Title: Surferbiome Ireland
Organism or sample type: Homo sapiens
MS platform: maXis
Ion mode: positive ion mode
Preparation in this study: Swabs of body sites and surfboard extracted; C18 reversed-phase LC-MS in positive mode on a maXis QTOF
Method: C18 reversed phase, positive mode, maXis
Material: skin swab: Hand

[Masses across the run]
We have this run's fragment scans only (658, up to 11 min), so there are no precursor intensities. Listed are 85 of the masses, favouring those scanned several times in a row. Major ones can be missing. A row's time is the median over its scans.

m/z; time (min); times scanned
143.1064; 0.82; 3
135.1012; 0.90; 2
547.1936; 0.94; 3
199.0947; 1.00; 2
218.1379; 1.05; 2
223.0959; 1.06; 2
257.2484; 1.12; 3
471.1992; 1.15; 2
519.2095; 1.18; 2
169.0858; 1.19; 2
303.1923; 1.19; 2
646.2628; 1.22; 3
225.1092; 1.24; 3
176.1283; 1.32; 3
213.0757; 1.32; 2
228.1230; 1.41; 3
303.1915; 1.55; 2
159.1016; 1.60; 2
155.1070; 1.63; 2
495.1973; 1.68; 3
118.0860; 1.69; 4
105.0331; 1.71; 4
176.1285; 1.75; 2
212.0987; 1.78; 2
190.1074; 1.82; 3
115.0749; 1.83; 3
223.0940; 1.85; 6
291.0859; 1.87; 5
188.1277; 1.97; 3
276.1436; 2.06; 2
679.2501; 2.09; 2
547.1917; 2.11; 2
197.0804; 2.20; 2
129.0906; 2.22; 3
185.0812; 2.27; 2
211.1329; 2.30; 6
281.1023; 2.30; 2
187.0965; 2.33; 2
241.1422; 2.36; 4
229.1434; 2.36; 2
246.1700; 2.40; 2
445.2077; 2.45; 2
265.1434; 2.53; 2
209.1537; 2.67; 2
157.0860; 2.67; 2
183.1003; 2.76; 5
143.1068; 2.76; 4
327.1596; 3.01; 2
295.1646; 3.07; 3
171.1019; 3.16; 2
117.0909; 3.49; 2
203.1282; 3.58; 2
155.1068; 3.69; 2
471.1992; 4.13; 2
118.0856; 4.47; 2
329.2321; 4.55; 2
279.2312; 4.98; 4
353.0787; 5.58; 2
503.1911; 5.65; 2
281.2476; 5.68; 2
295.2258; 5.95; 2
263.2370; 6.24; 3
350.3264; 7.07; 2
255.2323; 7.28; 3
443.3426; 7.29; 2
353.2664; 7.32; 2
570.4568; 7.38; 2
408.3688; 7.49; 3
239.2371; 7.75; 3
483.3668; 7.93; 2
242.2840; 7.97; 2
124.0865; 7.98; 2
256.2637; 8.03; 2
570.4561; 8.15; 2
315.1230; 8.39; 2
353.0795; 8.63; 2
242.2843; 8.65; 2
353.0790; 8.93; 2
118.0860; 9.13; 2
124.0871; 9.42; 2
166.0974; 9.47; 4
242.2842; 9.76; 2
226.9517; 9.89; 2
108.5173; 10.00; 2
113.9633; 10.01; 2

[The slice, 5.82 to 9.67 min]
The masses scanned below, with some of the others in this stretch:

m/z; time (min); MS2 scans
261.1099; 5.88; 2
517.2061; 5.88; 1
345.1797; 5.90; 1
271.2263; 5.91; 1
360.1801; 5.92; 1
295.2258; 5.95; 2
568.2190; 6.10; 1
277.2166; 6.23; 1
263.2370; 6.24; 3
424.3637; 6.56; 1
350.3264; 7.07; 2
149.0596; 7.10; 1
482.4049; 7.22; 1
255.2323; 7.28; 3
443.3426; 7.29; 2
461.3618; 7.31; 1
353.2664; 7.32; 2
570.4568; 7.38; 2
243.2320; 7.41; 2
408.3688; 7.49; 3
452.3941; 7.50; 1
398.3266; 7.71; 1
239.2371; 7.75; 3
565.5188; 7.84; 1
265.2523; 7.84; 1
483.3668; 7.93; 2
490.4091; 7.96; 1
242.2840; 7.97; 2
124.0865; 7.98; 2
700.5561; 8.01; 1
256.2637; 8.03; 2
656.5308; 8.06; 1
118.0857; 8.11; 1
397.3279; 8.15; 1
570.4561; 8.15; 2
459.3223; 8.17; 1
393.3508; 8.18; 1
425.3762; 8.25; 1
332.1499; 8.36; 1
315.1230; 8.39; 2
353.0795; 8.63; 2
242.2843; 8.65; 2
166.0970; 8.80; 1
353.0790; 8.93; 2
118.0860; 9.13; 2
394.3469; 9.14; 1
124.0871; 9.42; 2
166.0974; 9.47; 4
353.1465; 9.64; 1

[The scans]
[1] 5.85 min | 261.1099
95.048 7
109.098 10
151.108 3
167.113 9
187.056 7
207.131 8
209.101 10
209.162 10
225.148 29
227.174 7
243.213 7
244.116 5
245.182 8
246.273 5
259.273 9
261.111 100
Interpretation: The ion is C13H18NaO4+. Another ion of the same compound would help confirm this.

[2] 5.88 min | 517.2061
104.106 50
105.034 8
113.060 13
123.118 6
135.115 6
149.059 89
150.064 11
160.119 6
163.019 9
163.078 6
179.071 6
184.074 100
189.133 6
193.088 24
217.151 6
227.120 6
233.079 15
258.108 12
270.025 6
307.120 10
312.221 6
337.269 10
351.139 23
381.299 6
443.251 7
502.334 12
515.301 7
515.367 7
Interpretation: Low-mass fragments fit 113.060 C6H9O2+, 104.106 C5H14NO+. Often a marker: 104.106 (choline); isomers are possible.

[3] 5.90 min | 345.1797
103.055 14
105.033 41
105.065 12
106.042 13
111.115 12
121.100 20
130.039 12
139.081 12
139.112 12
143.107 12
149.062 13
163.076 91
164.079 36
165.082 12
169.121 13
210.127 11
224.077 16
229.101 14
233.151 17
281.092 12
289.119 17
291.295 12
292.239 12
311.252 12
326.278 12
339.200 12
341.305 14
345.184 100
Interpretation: Low-mass fragments fit 143.107 C8H15O2+, 105.065 C3H9N2O2+.

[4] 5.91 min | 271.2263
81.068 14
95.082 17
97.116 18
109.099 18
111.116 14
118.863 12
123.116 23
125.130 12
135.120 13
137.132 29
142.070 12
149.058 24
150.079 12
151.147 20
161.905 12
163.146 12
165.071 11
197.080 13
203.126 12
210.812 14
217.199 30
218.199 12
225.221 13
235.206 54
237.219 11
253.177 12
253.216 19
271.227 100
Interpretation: Tentative composition C16H31O3+. Some main peaks are unassigned, so the spectrum may be mixed.

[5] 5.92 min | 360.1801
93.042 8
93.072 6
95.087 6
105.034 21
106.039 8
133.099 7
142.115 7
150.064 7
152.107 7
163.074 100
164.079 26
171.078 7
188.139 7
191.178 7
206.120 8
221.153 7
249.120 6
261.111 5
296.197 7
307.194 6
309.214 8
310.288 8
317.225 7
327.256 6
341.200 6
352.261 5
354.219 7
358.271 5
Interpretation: The ion is C20H26NO5+. This scan alone may not settle the call.

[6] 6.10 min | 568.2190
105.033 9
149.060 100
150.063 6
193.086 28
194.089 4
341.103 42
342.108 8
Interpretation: Ion C30H34NO10+, likely [M+NH4]+ of C30H30O10; structure open. Confidence 0.98. Class: Benzene and substituted derivatives.
Assigned peaks: m/z 105.033 C7H5O+ | m/z 149.060 C9H9O2+ | m/z 193.086 C11H13O3+ | m/z 341.103 C19H17O6+
Candidates for C30H30O10 [M+NH4]+, with the chance of each: O=C(OCCOCCOC(=O)c1ccccc1C(=O)OCCOCCOC(=O)c1ccccc1)c1ccccc1 (in silico), p=0.15 | O=C(OCCOCCOC(=O)c1ccc(C(=O)OCCOCCOC(=O)c2ccccc2)cc1)c1ccccc1 (in silico), p=0.06 | something else, p=0.79

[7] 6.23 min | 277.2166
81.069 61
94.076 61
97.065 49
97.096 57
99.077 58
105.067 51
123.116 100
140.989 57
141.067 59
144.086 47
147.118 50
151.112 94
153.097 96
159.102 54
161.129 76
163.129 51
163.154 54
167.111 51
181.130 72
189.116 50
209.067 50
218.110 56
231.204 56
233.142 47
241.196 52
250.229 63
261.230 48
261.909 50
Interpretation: The ion is C18H29O2+. Some main peaks are unassigned, so the spectrum may be mixed.

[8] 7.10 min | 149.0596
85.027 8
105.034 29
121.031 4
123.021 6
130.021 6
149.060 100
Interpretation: Ion C9H9O2+, likely [M+H]+ of C9H8O2; structure open. Confidence 0.80.
Assigned peaks: m/z 105.034 C7H5O+ loss of C2H4O | m/z 149.060 C9H9O2+ precursor
Candidates for C9H8O2 [M+H]+, with the chance of each: Vinyl benzoate, C=COC(=O)c1ccccc1, p=0.30 | 2,4-benzodioxepine, C1=c2ccccc2=COCO1, p=0.04 | something else, p=0.66

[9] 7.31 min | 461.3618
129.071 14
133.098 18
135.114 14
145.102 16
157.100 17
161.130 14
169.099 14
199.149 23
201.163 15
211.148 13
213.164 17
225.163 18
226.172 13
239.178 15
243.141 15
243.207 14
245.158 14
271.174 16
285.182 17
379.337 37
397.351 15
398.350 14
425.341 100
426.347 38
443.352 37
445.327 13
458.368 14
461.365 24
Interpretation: Tentative composition C29H49O4+. Confidence 0.81.
Assigned peaks: m/z 129.071 C10H9+ | m/z 145.102 C11H13+ | m/z 199.149 C15H19+ | m/z 201.163 C15H21+ | m/z 211.148 C16H19+ | m/z 213.164 C16H21+ | m/z 225.163 C17H21+ | m/z 226.172 C17H22+• | m/z 239.178 C18H23+ | m/z 379.337 C28H43+ | m/z 425.341 C29H45O2+ loss of 2 H2O | m/z 443.352 C29H47O3+ loss of H2O | m/z 461.365 C29H49O4+ precursor

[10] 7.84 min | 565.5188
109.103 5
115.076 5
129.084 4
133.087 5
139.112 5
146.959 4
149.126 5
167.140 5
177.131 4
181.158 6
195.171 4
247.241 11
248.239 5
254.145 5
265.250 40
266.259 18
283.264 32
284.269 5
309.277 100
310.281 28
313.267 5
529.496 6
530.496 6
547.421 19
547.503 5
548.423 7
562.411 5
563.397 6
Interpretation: The ion is C36H69O4+. Confidence 0.99. Class: Fatty Acyls.
Assigned peaks: m/z 115.076 C6H11O2+ | m/z 139.112 C9H15O+ | m/z 181.158 C12H21O+ | m/z 247.241 C18H31+ | m/z 283.264 C18H35O2+ | m/z 309.277 C20H37O2+ | m/z 529.496 C36H65O2+ loss of 2 H2O

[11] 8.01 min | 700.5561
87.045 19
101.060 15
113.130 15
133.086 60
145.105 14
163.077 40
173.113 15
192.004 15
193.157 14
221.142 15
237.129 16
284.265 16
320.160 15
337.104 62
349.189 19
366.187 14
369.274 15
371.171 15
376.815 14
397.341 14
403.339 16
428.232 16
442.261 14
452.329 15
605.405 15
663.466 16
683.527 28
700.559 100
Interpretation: Losses from the precursor: NH3 to 683.527.

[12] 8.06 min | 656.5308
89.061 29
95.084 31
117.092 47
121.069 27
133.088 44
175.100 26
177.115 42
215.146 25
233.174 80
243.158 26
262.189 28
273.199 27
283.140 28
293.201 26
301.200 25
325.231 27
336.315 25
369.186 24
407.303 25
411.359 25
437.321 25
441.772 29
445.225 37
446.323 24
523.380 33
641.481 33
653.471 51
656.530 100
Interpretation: Tentative composition C34H74NO10+.

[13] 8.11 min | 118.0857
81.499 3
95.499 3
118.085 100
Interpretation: Tentative composition C5H12NO2+. This scan alone may not settle the call.

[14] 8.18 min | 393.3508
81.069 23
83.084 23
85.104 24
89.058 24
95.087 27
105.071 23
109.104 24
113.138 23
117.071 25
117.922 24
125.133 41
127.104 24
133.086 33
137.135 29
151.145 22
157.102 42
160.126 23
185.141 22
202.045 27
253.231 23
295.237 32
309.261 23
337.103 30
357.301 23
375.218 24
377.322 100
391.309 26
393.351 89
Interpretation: Low-mass fragments fit 157.102 C12H13+, 125.133 C9H17+, 117.071 C9H9+.

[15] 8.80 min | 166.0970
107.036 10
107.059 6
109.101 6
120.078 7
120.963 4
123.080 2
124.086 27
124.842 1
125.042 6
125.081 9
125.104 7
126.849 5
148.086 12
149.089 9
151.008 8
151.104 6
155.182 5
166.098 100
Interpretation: The ion is C8H12N3O+. This scan alone may not settle the call.

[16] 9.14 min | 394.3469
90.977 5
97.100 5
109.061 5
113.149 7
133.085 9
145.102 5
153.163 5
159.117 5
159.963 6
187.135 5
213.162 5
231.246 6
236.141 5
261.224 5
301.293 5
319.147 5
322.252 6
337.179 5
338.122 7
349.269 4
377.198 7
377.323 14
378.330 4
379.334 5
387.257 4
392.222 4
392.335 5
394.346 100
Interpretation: Low-mass fragments fit 159.117 C12H15+, 153.163 C11H21+, 145.102 C11H13+, 97.100 C7H13+.

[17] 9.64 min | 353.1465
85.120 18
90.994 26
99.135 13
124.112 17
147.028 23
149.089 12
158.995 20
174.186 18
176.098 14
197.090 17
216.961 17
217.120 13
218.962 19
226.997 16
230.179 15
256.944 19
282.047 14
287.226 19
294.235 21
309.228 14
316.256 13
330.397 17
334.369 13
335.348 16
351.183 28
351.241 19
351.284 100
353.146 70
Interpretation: Low-mass fragments fit 174.186 C10H24NO+, 124.112 C8H14N+.

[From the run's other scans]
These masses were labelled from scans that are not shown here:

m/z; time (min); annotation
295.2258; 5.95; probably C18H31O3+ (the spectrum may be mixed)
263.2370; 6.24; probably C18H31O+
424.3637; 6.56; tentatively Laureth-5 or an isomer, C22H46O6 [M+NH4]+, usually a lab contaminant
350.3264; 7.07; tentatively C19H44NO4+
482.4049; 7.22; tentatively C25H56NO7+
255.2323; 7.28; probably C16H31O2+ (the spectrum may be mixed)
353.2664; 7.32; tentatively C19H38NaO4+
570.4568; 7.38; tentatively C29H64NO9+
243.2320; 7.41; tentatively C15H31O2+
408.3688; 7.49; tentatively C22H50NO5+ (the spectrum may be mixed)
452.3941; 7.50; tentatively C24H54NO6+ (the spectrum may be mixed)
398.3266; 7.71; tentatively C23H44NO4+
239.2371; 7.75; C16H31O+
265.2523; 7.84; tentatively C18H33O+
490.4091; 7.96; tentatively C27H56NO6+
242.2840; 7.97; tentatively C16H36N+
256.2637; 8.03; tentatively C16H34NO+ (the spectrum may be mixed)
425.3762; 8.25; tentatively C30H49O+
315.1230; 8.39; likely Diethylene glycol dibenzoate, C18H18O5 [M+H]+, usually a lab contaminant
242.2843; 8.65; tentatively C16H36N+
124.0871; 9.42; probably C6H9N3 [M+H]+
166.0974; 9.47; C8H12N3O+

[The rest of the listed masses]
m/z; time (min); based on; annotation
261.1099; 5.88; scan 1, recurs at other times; probably C13H18NaO4+ (perhaps background, or a peak's tail)
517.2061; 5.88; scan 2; unassigned
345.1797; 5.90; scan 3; unassigned
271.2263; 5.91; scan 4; tentatively C16H31O3+ (the spectrum may be mixed)
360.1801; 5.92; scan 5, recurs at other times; probably C20H26NO5+ (perhaps background, or a peak's tail)
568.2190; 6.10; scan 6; probably C30H30O10 [M+NH4]+
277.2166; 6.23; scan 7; probably C18H29O2+ (the spectrum may be mixed)
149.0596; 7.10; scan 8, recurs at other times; probably C9H8O2 [M+H]+ (perhaps background, or a peak's tail)
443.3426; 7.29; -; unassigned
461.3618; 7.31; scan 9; tentatively C29H49O4+
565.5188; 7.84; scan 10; C36H69O4+
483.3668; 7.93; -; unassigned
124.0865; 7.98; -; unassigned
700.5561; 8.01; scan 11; unassigned
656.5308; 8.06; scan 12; tentatively C34H74NO10+
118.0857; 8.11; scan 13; tentatively C5H12NO2+
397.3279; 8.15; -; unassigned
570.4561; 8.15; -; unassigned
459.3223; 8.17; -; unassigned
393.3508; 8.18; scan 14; unassigned
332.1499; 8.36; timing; probably [M+NH4]+ of the molecule that gives 315.1230 (likely Diethylene glycol dibenzoate), usually a lab contaminant
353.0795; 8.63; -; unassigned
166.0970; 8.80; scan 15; probably C8H12N3O+
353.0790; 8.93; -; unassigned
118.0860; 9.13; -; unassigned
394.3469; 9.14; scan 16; unassigned
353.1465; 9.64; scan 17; unassigned

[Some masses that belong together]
- At 8.39 min, 2 masses probably come from one molecule, likely Diethylene glycol dibenzoate (C18H18O5), usually a lab contaminant: 315.1230 [M+H]+ and 332.1499 [M+NH4]+.